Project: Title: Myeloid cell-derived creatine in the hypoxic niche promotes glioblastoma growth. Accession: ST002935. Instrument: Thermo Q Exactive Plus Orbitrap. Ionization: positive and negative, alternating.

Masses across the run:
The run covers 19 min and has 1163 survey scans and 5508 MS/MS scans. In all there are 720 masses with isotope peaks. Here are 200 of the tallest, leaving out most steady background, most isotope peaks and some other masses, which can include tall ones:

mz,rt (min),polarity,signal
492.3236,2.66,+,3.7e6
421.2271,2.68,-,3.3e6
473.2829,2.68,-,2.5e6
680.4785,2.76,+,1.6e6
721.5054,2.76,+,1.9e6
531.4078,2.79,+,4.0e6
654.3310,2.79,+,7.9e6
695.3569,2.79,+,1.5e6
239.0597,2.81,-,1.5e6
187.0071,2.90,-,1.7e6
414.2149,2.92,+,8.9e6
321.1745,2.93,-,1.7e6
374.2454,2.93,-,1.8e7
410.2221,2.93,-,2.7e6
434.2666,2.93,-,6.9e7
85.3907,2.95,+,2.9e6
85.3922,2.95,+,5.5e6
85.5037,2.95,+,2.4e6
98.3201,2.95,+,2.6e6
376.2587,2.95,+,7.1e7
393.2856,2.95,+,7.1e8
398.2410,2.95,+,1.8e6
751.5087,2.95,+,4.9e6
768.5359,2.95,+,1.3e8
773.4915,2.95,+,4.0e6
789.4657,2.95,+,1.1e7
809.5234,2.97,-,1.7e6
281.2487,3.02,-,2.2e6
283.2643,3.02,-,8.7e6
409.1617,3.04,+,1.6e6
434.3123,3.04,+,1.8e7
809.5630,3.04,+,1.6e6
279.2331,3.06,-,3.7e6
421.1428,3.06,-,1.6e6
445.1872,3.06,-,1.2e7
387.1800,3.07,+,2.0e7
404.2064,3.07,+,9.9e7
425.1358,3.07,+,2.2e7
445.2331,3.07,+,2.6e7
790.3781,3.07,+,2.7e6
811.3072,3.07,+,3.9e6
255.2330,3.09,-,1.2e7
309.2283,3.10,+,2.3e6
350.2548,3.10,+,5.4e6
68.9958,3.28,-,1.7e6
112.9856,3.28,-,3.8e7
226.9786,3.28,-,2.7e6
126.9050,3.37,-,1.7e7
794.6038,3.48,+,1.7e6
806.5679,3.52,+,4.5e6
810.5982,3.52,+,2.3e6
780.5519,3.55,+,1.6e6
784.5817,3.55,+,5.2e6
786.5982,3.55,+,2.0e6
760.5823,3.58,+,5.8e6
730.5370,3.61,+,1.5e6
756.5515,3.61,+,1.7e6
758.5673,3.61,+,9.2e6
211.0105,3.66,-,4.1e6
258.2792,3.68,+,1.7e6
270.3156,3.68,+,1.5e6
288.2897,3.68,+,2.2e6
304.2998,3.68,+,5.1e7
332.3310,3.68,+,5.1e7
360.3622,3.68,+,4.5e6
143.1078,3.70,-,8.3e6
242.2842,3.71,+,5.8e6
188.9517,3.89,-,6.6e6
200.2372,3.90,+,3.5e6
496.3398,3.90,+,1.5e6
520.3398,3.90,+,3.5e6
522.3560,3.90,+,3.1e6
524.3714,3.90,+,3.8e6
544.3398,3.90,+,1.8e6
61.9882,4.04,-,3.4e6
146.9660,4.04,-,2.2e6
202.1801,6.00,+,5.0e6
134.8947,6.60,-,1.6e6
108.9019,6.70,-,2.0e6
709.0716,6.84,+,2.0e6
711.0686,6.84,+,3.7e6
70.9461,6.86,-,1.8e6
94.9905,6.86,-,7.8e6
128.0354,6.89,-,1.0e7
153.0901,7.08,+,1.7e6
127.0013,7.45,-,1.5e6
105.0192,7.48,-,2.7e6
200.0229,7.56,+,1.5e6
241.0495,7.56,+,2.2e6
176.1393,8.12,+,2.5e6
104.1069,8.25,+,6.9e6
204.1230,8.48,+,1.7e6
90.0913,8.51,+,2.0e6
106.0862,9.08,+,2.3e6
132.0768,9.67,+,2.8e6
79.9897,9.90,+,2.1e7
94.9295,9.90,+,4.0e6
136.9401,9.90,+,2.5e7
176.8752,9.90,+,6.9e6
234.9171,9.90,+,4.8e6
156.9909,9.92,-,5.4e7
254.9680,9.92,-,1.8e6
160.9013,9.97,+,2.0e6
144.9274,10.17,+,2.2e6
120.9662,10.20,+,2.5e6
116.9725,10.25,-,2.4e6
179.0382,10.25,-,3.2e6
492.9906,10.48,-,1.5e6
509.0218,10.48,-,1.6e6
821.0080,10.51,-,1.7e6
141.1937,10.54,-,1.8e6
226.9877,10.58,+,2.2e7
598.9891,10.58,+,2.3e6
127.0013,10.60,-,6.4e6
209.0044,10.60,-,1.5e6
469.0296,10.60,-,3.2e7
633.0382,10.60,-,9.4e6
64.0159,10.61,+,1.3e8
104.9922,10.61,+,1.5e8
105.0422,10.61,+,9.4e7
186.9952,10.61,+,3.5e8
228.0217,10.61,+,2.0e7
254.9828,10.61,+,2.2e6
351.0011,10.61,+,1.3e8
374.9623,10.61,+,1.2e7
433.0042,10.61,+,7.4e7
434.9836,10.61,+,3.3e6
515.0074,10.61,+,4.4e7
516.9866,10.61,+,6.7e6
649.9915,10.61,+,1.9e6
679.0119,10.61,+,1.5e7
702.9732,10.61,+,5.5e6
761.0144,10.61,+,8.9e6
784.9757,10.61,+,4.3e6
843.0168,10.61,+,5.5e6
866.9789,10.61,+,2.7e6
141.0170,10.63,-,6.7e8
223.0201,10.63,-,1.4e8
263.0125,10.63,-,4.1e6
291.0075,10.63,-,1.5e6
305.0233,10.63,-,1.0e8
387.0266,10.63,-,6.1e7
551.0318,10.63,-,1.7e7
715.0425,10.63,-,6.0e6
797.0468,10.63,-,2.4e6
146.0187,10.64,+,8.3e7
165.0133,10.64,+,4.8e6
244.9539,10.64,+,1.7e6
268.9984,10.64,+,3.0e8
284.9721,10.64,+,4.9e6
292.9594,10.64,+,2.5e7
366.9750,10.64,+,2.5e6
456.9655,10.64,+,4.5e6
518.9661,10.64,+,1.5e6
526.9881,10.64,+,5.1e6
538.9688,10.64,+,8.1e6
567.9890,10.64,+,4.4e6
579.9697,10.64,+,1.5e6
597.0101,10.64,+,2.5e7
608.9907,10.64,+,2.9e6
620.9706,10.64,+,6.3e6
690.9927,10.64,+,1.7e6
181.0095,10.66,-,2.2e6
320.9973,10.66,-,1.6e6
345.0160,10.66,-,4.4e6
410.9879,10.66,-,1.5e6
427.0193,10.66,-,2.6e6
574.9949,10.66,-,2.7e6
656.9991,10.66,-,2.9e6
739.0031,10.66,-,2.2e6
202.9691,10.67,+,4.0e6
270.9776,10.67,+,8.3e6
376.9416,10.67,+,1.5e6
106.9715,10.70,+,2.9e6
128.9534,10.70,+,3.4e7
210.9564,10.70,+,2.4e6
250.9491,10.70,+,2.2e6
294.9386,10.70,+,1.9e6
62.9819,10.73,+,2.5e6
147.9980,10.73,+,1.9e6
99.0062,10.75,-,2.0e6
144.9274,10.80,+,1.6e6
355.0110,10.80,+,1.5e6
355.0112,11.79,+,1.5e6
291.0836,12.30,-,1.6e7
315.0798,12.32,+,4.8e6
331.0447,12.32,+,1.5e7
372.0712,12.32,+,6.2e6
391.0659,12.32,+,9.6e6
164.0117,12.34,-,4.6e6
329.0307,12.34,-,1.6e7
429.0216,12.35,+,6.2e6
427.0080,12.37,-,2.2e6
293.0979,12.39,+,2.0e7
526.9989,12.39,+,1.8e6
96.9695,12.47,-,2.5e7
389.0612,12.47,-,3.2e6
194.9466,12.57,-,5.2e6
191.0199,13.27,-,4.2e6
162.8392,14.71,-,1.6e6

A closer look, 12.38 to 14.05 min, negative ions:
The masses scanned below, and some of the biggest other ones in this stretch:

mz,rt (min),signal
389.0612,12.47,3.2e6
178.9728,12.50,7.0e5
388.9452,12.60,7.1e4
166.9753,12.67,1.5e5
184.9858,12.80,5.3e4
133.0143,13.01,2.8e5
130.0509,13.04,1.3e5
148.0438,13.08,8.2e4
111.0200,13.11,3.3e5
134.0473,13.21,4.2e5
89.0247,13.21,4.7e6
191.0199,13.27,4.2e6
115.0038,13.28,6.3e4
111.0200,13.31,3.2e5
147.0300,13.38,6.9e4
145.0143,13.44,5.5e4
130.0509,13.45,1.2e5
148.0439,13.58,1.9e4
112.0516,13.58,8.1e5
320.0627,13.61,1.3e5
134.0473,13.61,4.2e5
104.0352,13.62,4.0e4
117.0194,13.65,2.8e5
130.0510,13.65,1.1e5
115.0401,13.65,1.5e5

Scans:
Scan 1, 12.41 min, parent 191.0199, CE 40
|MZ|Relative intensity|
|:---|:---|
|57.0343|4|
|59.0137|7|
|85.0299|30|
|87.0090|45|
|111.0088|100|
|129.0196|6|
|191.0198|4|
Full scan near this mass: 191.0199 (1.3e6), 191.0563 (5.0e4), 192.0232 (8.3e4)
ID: [M-H]- of Citric acid (C6H8O7); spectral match. O=C(O)C(O)(CC(=O)O)CC(=O)O.
Annotated peaks:
- 191.0198 C6H7O7- (precursor)
- 129.0196 C5H5O4- (CH2O3 lost)
- 111.0088 C5H3O3- (CH4O4 lost)
- 87.0090 C3H3O3-
- 85.0299 C4H5O2-
- 59.0137 C2H3O2- acetate or sugar cross-ring ion
- 57.0343 C3H5O-

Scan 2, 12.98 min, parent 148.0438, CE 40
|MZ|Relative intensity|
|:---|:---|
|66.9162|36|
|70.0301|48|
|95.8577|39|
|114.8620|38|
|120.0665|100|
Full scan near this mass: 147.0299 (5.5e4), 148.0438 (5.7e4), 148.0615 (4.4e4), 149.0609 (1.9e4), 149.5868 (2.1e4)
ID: Tentative composition C5H10NO2S-. Some main peaks are unassigned, so the spectrum may be mixed.

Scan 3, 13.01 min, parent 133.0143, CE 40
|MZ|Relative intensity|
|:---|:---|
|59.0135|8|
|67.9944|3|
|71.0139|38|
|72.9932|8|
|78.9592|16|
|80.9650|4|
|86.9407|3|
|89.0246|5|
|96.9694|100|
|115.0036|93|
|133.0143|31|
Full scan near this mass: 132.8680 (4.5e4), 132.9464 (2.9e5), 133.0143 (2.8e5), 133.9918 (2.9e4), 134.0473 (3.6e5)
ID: The ion is C4H5O5-. The spectrum may be mixed.
Annotated peaks:
- 133.0143 C4H5O5- (precursor)
- 115.0036 C4H3O4- (H2O lost)
- 89.0246 C3H5O3- (CO2 lost)
- 72.9932 C2HO3- (C2H4O2 lost)
- 71.0139 C3H3O2- (CH2O3 lost)
- 59.0135 C2H3O2- (C2H2O3 lost)

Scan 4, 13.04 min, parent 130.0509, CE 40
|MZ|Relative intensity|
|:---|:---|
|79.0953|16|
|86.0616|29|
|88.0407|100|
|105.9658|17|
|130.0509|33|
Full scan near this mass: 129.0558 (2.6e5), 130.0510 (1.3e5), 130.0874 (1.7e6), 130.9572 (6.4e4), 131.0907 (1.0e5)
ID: Ion C5H8NO3-, likely [M-H]- of C5H9NO3; structure open. Likely class: Carboxylic acids and derivatives. The spectrum may be mixed.
Structure candidates for C5H9NO3 [M-H]-, most likely first:
- N-acetylalanine, CC(=O)NC(C)C(=O)O (36%)
- 2-(1-hydroxyethenylamino)propanoic acid, C=C(O)NC(C)C(=O)O (11%)
- N-Acetyl-beta-alanine, CC(=O)NCCC(=O)O (10%)
- 2-[acetyl(methyl)amino]acetic acid, CC(=O)N(C)CC(=O)O (7%)
- none of these (36%)
Annotated peaks:
- 130.0509 C5H8NO3- (precursor)
- 88.0407 C3H6NO2- (C2H2O lost)
- 86.0616 C4H8NO- (CO2 lost)

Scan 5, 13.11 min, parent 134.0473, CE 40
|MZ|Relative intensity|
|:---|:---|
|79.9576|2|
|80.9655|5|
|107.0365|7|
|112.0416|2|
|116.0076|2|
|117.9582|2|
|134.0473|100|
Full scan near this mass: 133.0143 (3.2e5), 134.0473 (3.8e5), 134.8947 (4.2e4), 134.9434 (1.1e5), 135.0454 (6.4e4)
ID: The ion is C5H4N5-.

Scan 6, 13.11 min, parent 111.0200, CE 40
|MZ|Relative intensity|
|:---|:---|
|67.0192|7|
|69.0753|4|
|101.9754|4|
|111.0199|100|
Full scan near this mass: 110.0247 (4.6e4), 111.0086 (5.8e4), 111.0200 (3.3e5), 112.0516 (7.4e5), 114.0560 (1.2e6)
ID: The ion is C4H3N2O2-.

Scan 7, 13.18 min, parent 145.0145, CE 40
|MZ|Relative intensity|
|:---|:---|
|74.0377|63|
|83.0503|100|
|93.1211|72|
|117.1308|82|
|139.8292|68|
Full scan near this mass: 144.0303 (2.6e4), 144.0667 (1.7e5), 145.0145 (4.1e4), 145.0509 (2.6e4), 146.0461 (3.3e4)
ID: Tentative composition C5H5O5-. A better scan would help confirm this. Some main peaks are unassigned, so the spectrum may be mixed.

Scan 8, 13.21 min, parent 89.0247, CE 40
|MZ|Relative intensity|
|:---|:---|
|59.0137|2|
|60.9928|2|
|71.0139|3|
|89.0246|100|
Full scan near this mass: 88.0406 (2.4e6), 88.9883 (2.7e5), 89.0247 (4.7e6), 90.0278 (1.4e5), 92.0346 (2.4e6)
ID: Ion C3H5O3-, likely [M-H]- of C3H6O3; structure open.
Structure candidates for C3H6O3 [M-H]-, most likely first:
- 3-hydroxypropionic acid, O=C(O)CCO (48%)
- Dihydroxyacetone, O=C(CO)CO (14%)
- oxetane-2,2-diol, OC1(O)CCO1 (3%)
- none of these (35%)
Annotated peaks:
- 89.0246 C3H5O3- (precursor)
- 71.0139 C3H3O2- (H2O lost)
- 60.9928 CHO3- (C2H4 lost)
- 59.0137 C2H3O2- (CH2O lost)

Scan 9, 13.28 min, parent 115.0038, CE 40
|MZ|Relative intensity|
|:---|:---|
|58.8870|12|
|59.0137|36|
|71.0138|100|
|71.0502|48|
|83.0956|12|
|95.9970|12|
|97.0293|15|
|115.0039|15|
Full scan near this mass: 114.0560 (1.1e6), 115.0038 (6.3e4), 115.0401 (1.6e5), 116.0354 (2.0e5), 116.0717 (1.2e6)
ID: The ion is C4H3O4-. A better scan would help confirm this. The spectrum may be mixed.
Annotated peaks:
- 115.0039 C4H3O4- (precursor)
- 71.0138 C3H3O2- (CO2 lost)
- 59.0137 C2H3O2- (C2O2 lost)

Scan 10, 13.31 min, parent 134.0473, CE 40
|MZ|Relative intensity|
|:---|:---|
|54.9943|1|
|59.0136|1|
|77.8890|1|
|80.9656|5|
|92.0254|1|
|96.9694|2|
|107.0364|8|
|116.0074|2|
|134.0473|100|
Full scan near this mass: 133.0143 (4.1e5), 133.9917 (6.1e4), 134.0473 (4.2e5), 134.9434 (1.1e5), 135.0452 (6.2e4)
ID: The ion is C5H4N5-.

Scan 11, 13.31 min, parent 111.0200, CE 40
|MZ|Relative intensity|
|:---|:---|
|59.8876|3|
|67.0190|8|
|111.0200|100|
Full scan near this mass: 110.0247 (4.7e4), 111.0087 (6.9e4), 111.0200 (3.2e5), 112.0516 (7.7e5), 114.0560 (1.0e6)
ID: The ion is C4H3N2O2-. A better scan would help confirm this.

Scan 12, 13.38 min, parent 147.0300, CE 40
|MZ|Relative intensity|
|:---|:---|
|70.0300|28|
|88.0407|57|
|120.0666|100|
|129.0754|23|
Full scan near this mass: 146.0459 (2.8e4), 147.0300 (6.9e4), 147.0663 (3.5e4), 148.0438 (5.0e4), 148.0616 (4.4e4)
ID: The ion is C5H7O5-. A better scan would help confirm this. Some main peaks are unassigned, so the spectrum may be mixed.

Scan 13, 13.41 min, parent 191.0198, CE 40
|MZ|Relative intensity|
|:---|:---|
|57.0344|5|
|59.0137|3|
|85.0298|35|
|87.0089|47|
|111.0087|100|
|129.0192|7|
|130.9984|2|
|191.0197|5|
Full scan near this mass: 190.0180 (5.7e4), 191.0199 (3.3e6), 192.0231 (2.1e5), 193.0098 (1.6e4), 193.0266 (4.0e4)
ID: Neutral formula C6H8O7 ([M-H]-); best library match Citric acid, SMILES O=C(O)CC(O)(CC(=O)O)C(=O)O.
Annotated peaks:
- 191.0197 C6H7O7- (precursor)
- 130.9984 C4H3O5- (piece *C(O)(CC(=O)O)C(=O)O)
- 129.0192 C5H5O4- (CH2O3 lost)
- 111.0087 C5H3O3- (CH4O4 lost)
- 87.0089 C3H3O3-
- 85.0298 C4H5O2-
- 57.0344 C3H5O-

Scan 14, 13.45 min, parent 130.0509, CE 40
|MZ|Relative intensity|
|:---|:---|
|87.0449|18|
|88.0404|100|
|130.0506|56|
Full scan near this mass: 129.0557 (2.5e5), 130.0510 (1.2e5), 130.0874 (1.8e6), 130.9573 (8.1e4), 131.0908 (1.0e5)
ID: Ion C5H8NO3-, likely [M-H]- of C5H9NO3; structure open. Likely class: Carboxylic acids and derivatives. A better scan would help confirm this. The spectrum may be mixed.
Structure candidates for C5H9NO3 [M-H]-, most likely first:
- N-acetylalanine, CC(=O)NC(C)C(=O)O (46%)
- N-Acetyl-beta-alanine, CC(=O)NCCC(=O)O (16%)
- none of these (38%)
Annotated peaks:
- 130.0506 C5H8NO3- (precursor)
- 88.0404 C3H6NO2- (C2H2O lost)
- 87.0449 C4H7O2- (HNCO lost)

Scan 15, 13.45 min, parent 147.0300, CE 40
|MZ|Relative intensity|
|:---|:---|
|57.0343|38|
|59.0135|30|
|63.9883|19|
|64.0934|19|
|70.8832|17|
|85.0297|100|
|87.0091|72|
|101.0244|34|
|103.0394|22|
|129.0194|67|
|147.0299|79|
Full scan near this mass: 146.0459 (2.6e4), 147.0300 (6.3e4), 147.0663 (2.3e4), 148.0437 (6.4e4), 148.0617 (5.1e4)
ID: Citramalic acid, C5H8O5, [M-H]-, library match (level 2). SMILES CC(O)(CC(=O)O)C(=O)O The isomer 3-Hydroxyglutaric acid (O=C(O)CC(O)CC(=O)O) fits about as well.
Annotated peaks:
- 147.0299 C5H7O5- (precursor)
- 129.0194 C5H5O4- (H2O lost)
- 103.0394 C4H7O3- (CO2 lost)
- 101.0244 C4H5O3- (CH2O2 lost)
- 87.0091 C3H3O3- (C2H4O2 lost)
- 85.0297 C4H5O2- (CH2O3 lost)
- 59.0135 C2H3O2- (C3H4O3 lost)
- 57.0343 C3H5O- (C2H2O4 lost)

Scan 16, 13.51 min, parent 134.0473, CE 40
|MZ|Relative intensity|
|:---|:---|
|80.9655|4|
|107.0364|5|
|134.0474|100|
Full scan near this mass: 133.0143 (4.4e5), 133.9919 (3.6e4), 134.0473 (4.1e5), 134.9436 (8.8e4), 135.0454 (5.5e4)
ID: The ion is C5H4N5-. A better scan would help confirm this.
Annotated peaks:
- 134.0474 C5H4N5- (precursor)
- 107.0364 C4H3N4- (HCN lost)

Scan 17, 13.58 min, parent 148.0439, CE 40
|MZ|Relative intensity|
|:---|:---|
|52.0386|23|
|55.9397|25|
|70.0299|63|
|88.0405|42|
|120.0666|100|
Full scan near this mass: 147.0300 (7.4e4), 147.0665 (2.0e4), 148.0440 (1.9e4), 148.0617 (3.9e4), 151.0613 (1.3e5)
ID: The ion is C5H10NO2S-. A better scan would help confirm this. Some main peaks are unassigned, so the spectrum may be mixed. The spectrum may be mixed.

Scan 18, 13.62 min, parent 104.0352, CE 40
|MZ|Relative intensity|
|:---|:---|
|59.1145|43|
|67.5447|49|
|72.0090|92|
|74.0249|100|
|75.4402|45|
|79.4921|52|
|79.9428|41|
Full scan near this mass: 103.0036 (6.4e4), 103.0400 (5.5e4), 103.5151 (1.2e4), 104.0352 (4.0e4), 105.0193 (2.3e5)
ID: Ion C3H6NO3-, likely [M-H]- of C3H7NO3; structure open. Some main peaks are unassigned, so the spectrum may be mixed.

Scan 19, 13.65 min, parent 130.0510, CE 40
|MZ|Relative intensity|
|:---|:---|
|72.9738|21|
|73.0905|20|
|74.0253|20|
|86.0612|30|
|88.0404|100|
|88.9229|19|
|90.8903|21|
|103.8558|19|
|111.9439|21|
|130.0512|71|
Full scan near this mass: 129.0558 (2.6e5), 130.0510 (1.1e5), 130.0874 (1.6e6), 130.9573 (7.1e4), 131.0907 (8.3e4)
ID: Ion C5H8NO3-, likely [M-H]- of C5H9NO3; structure open. The spectrum may be mixed.
Structure candidates for C5H9NO3 [M-H]-, most likely first:
- 2-(1-hydroxyethenylamino)propanoic acid, C=C(O)NC(C)C(=O)O (20%)
- N-Acetyl-beta-alanine, CC(=O)NCCC(=O)O (13%)
- N-acetylalanine, CC(=O)NC(C)C(=O)O (9%)
- 2-[acetyl(methyl)amino]acetic acid, CC(=O)N(C)CC(=O)O (3%)
- none of these (55%)
Annotated peaks:
- 130.0512 C5H8NO3- (precursor)
- 88.0404 C3H6NO2- (C2H2O lost)
- 86.0612 C4H8NO- (CO2 lost)
- 74.0253 C2H4NO2- (C3H4O lost)

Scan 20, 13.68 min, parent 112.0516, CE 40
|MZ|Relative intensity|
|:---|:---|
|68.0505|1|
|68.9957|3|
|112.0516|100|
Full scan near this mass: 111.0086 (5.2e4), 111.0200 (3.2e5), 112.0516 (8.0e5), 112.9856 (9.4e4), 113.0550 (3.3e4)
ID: Ion C4H6N3O-, likely [M-H]- of C4H7N3O; structure open.

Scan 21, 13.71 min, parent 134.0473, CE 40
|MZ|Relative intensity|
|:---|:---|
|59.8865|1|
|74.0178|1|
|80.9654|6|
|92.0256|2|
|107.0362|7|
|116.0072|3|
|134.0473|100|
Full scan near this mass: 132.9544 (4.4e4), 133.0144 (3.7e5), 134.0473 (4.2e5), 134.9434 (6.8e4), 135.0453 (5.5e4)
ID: The ion is C5H4N5-.

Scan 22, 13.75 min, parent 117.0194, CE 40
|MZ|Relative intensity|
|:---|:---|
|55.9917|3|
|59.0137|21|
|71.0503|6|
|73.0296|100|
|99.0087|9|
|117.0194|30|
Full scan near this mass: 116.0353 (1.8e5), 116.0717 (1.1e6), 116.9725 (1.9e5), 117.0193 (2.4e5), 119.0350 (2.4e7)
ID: The ion is C4H5O4-.
Annotated peaks:
- 117.0194 C4H5O4- (precursor)
- 99.0087 C4H3O3- (H2O lost)
- 73.0296 C3H5O2- (CO2 lost)
- 59.0137 C2H3O2- (C2H2O2 lost)

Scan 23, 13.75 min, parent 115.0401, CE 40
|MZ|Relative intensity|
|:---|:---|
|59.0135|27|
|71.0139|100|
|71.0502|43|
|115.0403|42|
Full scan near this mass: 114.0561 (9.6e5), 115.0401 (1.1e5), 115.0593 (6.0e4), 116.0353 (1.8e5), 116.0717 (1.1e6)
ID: Ion C5H7O3-, likely [M-H]- of C5H8O3; structure open.
Structure candidates for C5H8O3 [M-H]-, most likely first:
- 5-oxopentanoate, O=CCCCC(=O)O (22%)
- none of these (78%)
Annotated peaks:
- 115.0403 C5H7O3- (precursor)
- 71.0502 C4H7O- (CO2 lost)
- 71.0139 C3H3O2- (C2H4O lost)
- 59.0135 C2H3O2- (C3H4O lost)

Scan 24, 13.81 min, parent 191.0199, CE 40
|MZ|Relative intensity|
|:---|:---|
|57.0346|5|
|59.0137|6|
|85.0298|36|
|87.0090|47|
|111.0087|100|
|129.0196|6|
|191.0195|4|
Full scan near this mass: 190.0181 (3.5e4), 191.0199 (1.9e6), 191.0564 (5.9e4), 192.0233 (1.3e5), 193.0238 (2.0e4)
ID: Level 2: Citric acid | C6H8O7 | [M-H]- | O=C(O)CC(O)(CC(=O)O)C(=O)O.
Annotated peaks:
- 191.0195 C6H7O7- (precursor)
- 129.0196 C5H5O4- (CH2O3 lost)
- 111.0087 C5H3O3- (CH4O4 lost)
- 87.0090 C3H3O3-
- 85.0298 C4H5O2-
- 57.0346 C3H5O-

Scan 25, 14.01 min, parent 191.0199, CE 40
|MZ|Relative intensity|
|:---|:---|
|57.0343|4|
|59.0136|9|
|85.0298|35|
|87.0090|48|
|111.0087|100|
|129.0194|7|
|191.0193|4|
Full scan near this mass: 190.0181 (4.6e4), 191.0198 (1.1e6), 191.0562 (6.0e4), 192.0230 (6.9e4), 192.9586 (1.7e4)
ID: Citric acid, C6H8O7, [M-H]-, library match (level 2). SMILES O=C(O)CC(O)(CC(=O)O)C(=O)O. (Organic acids and derivatives > Carboxylic acids and derivatives).
Annotated peaks:
- 191.0193 C6H7O7- (precursor)
- 129.0194 C5H5O4- (CH2O3 lost)
- 111.0087 C5H3O3- (CH4O4 lost)
- 87.0090 C3H3O3-
- 85.0298 C4H5O2-
- 57.0343 C3H5O-

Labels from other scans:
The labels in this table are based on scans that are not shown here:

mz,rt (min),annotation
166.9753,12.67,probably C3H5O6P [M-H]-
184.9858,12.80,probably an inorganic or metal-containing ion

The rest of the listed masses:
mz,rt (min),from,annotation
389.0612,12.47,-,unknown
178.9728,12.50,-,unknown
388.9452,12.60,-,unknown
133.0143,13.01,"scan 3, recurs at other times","C4H5O5- (the spectrum may be mixed) (perhaps background, or a peak's tail)"
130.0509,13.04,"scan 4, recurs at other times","probably C5H9NO3 [M-H]- (the spectrum may be mixed) (perhaps background, or a peak's tail)"
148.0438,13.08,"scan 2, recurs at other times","tentatively C5H10NO2S- (the spectrum may be mixed) (perhaps background, or a peak's tail)"
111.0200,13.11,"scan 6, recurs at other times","probably C4H3N2O2- (perhaps background, or a peak's tail)"
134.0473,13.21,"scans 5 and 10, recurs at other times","probably C5H4N5- (perhaps background, or a peak's tail)"
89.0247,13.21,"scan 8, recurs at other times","probably C3H6O3 [M-H]- (perhaps background, or a peak's tail)"
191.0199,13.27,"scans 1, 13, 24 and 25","putatively Citric acid, C6H8O7 [M-H]-"
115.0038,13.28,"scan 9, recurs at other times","probably C4H3O4- (the spectrum may be mixed) (perhaps background, or a peak's tail)"
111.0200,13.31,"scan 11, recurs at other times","probably C4H3N2O2- (perhaps background, or a peak's tail)"
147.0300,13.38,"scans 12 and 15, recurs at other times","putatively Citramalic acid or an isomer, C5H8O5 [M-H]- (perhaps background, or a peak's tail)"
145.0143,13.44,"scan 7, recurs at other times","tentatively C5H5O5- (the spectrum may be mixed) (perhaps background, or a peak's tail)"
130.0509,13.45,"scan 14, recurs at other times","probably C5H9NO3 [M-H]- (the spectrum may be mixed) (perhaps background, or a peak's tail)"
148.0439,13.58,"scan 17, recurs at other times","probably C5H10NO2S- (the spectrum may be mixed) (perhaps background, or a peak's tail)"
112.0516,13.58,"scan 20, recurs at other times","probably C4H7N3O [M-H]- (perhaps background, or a peak's tail)"
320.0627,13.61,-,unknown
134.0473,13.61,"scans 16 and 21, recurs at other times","probably C5H4N5- (perhaps background, or a peak's tail)"
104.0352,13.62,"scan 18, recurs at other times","probably C3H7NO3 [M-H]- (the spectrum may be mixed) (perhaps background, or a peak's tail)"
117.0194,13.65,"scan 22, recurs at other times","C4H5O4- (perhaps background, or a peak's tail)"
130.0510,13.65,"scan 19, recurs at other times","probably C5H9NO3 [M-H]- (the spectrum may be mixed) (perhaps background, or a peak's tail)"
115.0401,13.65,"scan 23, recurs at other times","probably C5H8O3 [M-H]- (perhaps background, or a peak's tail)"